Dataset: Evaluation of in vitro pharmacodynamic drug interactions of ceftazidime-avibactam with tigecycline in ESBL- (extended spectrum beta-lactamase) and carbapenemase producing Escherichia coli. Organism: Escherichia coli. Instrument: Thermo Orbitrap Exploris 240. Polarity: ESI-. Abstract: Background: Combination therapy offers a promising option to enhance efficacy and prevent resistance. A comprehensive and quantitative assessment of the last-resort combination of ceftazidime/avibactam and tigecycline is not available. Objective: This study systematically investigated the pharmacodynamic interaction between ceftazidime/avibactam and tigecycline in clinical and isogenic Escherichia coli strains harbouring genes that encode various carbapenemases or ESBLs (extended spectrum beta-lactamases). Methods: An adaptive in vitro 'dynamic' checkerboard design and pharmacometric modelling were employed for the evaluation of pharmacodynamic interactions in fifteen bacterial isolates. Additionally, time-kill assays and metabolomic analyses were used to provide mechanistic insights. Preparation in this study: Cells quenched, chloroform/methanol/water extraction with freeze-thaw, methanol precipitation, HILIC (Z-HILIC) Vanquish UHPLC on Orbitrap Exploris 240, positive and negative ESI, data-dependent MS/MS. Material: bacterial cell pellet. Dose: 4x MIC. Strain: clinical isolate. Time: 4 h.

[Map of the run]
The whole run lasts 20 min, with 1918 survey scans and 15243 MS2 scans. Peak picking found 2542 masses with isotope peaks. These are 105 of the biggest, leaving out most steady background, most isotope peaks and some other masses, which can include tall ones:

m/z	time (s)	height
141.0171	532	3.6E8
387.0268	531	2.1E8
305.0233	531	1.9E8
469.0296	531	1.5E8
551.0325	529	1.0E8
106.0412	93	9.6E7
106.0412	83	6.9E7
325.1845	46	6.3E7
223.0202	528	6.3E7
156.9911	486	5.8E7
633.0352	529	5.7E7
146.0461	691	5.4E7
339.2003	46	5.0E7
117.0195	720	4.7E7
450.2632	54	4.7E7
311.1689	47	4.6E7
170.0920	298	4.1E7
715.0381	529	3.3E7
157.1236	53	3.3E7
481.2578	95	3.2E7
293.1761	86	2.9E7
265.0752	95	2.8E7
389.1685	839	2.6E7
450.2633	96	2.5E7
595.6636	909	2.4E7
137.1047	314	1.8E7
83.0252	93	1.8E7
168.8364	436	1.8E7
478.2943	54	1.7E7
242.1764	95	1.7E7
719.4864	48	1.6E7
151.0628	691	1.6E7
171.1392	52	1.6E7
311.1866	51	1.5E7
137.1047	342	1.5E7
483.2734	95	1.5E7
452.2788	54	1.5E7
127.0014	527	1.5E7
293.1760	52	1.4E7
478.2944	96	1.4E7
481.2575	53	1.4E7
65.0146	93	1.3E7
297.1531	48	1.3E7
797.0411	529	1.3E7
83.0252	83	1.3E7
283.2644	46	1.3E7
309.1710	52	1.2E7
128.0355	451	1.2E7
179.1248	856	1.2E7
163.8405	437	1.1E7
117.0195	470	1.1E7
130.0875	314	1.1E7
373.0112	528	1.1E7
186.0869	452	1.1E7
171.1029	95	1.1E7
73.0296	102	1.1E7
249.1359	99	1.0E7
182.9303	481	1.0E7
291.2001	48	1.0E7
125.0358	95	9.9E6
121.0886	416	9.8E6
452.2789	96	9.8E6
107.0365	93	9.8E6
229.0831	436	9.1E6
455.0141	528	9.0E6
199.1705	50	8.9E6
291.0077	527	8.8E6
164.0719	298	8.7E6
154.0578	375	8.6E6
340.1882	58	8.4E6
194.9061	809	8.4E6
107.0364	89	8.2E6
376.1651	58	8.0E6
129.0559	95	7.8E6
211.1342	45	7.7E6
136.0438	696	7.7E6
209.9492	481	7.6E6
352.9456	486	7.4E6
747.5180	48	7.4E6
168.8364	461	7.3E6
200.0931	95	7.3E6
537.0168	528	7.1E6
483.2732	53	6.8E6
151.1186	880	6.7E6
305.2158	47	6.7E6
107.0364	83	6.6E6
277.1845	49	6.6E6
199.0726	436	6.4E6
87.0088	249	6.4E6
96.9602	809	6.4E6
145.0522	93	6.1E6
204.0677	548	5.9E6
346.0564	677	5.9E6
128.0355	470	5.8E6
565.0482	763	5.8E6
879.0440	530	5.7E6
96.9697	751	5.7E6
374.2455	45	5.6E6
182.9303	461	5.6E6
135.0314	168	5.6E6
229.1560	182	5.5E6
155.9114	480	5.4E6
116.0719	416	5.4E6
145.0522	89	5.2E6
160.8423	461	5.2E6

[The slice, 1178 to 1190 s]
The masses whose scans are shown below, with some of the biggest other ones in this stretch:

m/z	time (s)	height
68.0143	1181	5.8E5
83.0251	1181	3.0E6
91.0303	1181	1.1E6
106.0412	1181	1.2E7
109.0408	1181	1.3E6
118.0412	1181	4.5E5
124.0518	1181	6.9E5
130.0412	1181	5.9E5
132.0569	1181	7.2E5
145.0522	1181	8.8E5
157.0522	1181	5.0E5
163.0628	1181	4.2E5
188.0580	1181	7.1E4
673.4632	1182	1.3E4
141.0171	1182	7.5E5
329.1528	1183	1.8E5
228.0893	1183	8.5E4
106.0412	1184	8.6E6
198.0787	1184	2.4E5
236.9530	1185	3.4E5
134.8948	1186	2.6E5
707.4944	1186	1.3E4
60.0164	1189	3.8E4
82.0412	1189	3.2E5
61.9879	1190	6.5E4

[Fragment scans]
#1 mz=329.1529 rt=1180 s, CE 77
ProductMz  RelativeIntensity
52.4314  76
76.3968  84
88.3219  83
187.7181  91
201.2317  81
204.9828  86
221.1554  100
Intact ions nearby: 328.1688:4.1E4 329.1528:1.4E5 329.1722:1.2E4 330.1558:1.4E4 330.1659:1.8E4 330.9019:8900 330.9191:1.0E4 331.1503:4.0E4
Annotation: Tentative composition C17H26ClO4-. A better scan would help confirm this. Much of the strong signal is not assigned to this ion.

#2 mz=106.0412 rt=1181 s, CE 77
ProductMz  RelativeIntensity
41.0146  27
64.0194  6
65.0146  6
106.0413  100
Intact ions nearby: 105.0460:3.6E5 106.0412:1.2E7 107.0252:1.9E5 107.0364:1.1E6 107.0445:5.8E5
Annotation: Composition C5H4N3-; not identified further. (p = 1.00).
Peaks:
m/z 64.0194 C4H2N-
m/z 65.0146 C3HN2-
m/z 106.0413 precursor

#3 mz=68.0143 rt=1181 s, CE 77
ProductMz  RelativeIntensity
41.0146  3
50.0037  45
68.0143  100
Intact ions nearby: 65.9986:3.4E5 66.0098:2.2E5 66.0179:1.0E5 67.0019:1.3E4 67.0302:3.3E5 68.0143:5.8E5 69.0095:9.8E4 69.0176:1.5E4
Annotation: Ion C3H2NO-, likely [M-H]- of C3H3NO; structure open. (p = 0.97).
Peaks:
m/z 50.0037 C3N-
m/z 68.0143 precursor

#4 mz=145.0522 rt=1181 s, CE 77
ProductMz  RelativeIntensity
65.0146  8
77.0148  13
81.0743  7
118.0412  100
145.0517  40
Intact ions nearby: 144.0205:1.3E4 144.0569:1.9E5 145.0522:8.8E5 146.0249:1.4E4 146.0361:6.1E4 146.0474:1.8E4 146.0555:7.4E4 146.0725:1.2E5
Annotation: Ion C7H5N4-, likely [M-H]- of C7H6N4; structure open. (p = 0.99).
Peaks:
m/z 65.0146 C3HN2-
m/z 77.0148 C4HN2-
m/z 118.0412 C6H4N3-
m/z 145.0517 precursor

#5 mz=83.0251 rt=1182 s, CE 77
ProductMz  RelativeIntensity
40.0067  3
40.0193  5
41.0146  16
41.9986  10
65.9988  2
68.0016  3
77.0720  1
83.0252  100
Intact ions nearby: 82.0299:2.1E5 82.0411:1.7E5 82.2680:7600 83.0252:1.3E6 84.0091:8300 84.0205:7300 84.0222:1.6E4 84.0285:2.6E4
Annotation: Composition C3H3N2O-; not identified further. (p = 1.00).
Peaks:
m/z 40.0193 C2H2N-
m/z 41.9986 CNO-
m/z 65.9988 C3NO-
m/z 68.0016 C2N2O-•
m/z 83.0252 precursor

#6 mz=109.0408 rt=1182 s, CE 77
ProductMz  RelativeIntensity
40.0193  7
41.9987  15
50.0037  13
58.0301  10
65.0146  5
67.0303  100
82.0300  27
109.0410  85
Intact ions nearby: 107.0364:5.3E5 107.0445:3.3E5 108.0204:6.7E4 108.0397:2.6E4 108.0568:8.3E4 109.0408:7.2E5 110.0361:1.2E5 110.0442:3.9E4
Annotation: Ion C5H5N2O-, likely [M-H]- of C5H6N2O; structure open. (p = 0.99).
Peaks:
m/z 40.0193 C2H2N-
m/z 41.9987 CNO-
m/z 50.0037 C3N-
m/z 65.0146 C3HN2-
m/z 67.0303 C3H3N2-
m/z 82.0300 C4H4NO-
m/z 109.0410 precursor
Structure candidates for C5H6N2O [M-H]-, most likely first:
N-[(Z)-2-cyanoethenyl]acetamide, CC(=O)NC=CC#N: 30%
N-(1-cyanoethenyl)acetamide, C=C(C#N)NC(C)=O: 8%
other: 62%

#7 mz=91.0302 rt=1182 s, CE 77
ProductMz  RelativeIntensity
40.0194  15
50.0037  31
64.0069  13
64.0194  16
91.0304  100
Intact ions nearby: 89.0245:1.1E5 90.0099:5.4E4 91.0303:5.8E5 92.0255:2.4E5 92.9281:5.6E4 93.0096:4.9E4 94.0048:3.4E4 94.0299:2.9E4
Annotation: Composition C5H3N2-; not identified further. (p = 1.00).
Peaks:
m/z 50.0037 C3N-
m/z 64.0069 C3N2-•
m/z 64.0194 C4H2N-
m/z 91.0304 precursor

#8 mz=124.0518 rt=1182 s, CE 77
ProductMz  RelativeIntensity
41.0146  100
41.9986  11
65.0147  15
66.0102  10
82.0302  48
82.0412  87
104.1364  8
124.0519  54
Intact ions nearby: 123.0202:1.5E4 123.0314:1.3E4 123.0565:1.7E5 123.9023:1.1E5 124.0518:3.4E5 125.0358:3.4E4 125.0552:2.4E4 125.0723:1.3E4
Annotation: Composition C5H6N3O-; not identified further. (p = 1.00).
Peaks:
m/z 41.9986 CNO-
m/z 65.0147 C3HN2-
m/z 82.0302 C4H4NO-
m/z 82.0412 C3H4N3-
m/z 124.0519 precursor

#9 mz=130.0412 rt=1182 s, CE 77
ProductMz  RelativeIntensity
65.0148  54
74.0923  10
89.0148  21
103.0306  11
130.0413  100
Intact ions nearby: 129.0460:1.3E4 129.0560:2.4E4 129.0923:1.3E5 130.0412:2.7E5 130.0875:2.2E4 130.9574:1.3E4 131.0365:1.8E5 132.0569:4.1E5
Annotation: Ion C7H4N3-, likely [M-H]- of C7H5N3; structure open. (p = 0.98).
Peaks:
m/z 65.0148 C3HN2-
m/z 130.0413 precursor
Structure candidates for C7H5N3 [M-H]-, most likely first:
2-methylprop-1-ene-1,1,3-tricarbonitrile, CC(CC#N)=C(C#N)C#N: 15%
2-(1,3-dihydropyrrol-2-ylidene)propanedinitrile, N#CC(C#N)=C1CC=CN1: 4%
Cc1[nH]c(C#N)cc1C#N (in silico): 3%
(4-iminocyclohexa-2,5-dien-1-ylidene)cyanamide, N#CN=C1C=CC(=N)C=C1: 3%
other: 75%

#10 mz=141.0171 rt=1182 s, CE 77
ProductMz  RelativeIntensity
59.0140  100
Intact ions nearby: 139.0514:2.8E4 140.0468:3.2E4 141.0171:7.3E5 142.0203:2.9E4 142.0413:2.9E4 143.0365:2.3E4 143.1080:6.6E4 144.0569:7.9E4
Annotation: Tentative composition C4H6NaO4-. Another ion of the same compound would help confirm this. (p = 0.85).
Peaks:
m/z 59.0140 C2H3O2-

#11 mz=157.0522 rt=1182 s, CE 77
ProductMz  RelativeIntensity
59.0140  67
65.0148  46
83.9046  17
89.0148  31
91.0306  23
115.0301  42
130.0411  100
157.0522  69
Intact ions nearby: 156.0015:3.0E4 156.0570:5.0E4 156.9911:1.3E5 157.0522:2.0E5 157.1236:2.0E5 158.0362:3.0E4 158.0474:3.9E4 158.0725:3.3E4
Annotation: Ion C8H5N4-, likely [M-H]- of C8H6N4; structure open. (p = 0.91).
Peaks:
m/z 65.0148 C3HN2-
m/z 91.0306 C5H3N2-
m/z 130.0411 C7H4N3-
m/z 157.0522 precursor
Structure candidates for C8H6N4 [M-H]-, most likely first:
[3-(cyanoamino)phenyl]cyanamide, N#CNc1cccc(NC#N)c1: 6%
[2-(cyanoamino)phenyl]cyanamide, N#CNc1ccccc1NC#N: 6%
quinoxaline-2,3-diimine, N=C1N=c2ccccc2=NC1=N: 5%
[4-(cyanoamino)phenyl]cyanamide, N#CNc1ccc(NC#N)cc1: 4%
other: 79%

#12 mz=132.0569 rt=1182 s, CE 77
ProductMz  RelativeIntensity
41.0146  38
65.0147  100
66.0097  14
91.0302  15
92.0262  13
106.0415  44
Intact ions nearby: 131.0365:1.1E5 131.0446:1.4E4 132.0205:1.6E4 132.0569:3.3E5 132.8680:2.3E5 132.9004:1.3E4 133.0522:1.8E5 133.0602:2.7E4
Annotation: Composition C7H6N3-; not identified further. (p = 1.00).
Peaks:
m/z 65.0147 C3HN2-
m/z 91.0302 C5H3N2-
m/z 92.0262 C4H2N3-
m/z 106.0415 C5H4N3-

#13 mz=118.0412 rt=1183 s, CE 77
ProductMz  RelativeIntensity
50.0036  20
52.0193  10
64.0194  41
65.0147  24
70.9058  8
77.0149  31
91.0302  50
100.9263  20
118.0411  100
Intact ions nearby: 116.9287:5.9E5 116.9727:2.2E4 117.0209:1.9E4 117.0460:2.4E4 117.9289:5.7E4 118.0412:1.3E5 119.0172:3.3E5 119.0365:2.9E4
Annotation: Composition C6H4N3-; not identified further. (p = 1.00).
Peaks:
m/z 50.0036 C3N-
m/z 52.0193 C3H2N-
m/z 64.0194 C4H2N-
m/z 65.0147 C3HN2-
m/z 77.0149 C4HN2-
m/z 91.0302 C5H3N2-
m/z 118.0411 precursor

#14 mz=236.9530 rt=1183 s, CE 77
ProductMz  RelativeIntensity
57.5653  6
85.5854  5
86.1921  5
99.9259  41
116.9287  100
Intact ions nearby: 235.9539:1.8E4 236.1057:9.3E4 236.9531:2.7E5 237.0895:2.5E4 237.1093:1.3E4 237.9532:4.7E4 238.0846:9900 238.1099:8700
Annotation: Reads as inorganic or metal-containing ion. A better scan would help confirm this. (p = 0.78)

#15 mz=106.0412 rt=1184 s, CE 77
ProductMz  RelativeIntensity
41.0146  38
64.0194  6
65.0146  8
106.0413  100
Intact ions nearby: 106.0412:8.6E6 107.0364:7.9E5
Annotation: Ion C5H4N3-, likely [M-H]- of C5H5N3; structure open. (p = 0.90).
Peaks:
m/z 64.0194 C4H2N-
m/z 65.0146 C3HN2-
m/z 106.0413 precursor
Structure candidates for C5H5N3 [M-H]-, most likely first:
5-ethynyl-1H-imidazol-2-amine, C#Cc1cnc(N)[nH]1: 10%
CC(CC#N)=NC#N (in silico): 4%
other: 86%

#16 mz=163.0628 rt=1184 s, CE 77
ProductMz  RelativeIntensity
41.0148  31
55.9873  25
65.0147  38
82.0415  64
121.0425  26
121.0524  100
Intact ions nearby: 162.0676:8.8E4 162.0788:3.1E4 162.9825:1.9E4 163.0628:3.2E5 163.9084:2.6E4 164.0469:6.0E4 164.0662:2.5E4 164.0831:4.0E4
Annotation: Ion C7H7N4O-, likely [M-H]- of C7H8N4O; structure open. (p = 0.95).
Peaks:
m/z 65.0147 C3HN2-
m/z 82.0415 C3H4N3-
m/z 121.0524 C5H5N4-
Structure candidates for C7H8N4O [M-H]-, most likely first:
2,5-dimethyl-1H-[1,2,4]triazolo[1,5-a]pyrimidin-7-one, Cc1cc(=O)n2[nH]c(C)nc2n1: 12%
2-amino-5-methyl-6H-pyrazolo[1,5-a]pyrimidin-7-one, CC1=Nc2cc(N)nn2C(=O)C1: 4%
other: 84%

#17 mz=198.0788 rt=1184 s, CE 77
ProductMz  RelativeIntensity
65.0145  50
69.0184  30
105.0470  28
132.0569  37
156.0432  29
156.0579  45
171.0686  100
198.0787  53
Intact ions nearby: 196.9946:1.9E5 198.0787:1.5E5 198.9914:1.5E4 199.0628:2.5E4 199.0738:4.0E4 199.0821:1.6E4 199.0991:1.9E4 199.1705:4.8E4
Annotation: Ion C10H8N5-, likely [M-H]- of C10H9N5; structure open. (p = 0.92).
Peaks:
m/z 65.0145 C3HN2-
m/z 132.0569 C7H6N3-
m/z 156.0579 C9H6N3-
m/z 171.0686 C9H7N4-
m/z 198.0787 precursor

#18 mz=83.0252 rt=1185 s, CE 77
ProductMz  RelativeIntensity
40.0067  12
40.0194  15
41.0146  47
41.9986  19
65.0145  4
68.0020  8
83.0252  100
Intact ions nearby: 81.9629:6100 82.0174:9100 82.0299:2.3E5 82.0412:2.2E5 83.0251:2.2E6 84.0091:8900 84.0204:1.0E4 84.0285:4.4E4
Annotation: Composition C3H3N2O-; not identified further. (p = 1.00).
Peaks:
m/z 40.0194 C2H2N-
m/z 41.9986 CNO-
m/z 65.0145 C3HN2-
m/z 68.0020 C2N2O-•
m/z 83.0252 precursor

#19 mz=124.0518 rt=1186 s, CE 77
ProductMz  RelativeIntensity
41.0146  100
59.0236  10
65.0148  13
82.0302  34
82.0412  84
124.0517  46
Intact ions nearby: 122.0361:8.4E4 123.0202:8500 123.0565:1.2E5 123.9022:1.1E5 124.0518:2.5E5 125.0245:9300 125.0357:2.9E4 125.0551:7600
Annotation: Composition C5H6N3O-; not identified further. (p = 1.00).
Peaks:
m/z 65.0148 C3HN2-
m/z 82.0302 C4H4NO-
m/z 82.0412 C3H4N3-
m/z 124.0517 precursor

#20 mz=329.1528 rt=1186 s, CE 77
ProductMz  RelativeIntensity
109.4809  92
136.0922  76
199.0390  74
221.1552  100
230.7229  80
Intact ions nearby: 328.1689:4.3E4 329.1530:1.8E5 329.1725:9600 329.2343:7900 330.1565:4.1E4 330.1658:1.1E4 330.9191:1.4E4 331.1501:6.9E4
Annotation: Tentative composition C17H26ClO4-. A better scan would help confirm this. Much of the strong signal is not assigned to this ion.

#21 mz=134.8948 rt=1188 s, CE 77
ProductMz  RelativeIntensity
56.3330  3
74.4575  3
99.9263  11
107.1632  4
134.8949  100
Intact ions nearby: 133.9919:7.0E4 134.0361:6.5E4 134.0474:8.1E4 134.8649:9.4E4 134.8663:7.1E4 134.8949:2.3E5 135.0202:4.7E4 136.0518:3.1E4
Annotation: Reads as inorganic or metal-containing ion. A better scan would help confirm this. (p = 0.78)

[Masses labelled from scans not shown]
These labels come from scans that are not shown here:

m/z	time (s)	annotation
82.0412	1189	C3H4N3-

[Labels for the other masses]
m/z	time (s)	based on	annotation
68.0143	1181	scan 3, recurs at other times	probably C3H3NO [M-H]- (perhaps background, or a peak's tail)
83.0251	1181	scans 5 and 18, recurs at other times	C3H3N2O- (perhaps background, or a peak's tail)
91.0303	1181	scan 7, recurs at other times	C5H3N2- (perhaps background, or a peak's tail)
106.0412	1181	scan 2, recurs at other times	C5H4N3- (perhaps background, or a peak's tail)
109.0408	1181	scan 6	probably C5H6N2O [M-H]-
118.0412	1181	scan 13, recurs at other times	C6H4N3- (perhaps background, or a peak's tail)
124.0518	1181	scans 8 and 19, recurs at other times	C5H6N3O- (perhaps background, or a peak's tail)
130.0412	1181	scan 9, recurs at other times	probably C7H5N3 [M-H]- (perhaps background, or a peak's tail)
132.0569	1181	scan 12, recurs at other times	C7H6N3- (perhaps background, or a peak's tail)
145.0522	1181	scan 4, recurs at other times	probably C7H6N4 [M-H]- (perhaps background, or a peak's tail)
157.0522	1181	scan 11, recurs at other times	probably C8H6N4 [M-H]- (perhaps background, or a peak's tail)
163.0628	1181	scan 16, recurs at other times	probably C7H8N4O [M-H]- (perhaps background, or a peak's tail)
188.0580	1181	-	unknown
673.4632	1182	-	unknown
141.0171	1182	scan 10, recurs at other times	tentatively C4H6NaO4- (perhaps background, or a peak's tail)
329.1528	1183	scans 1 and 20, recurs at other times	tentatively C17H26ClO4- (the spectrum may be mixed) (perhaps background, or a peak's tail)
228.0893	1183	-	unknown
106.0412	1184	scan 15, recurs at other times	probably C5H5N3 [M-H]- (perhaps background, or a peak's tail)
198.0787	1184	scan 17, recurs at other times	probably C10H9N5 [M-H]- (perhaps background, or a peak's tail)
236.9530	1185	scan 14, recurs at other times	probably an inorganic or metal-containing ion (perhaps background, or a peak's tail)
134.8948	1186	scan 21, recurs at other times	probably an inorganic or metal-containing ion (perhaps background, or a peak's tail)
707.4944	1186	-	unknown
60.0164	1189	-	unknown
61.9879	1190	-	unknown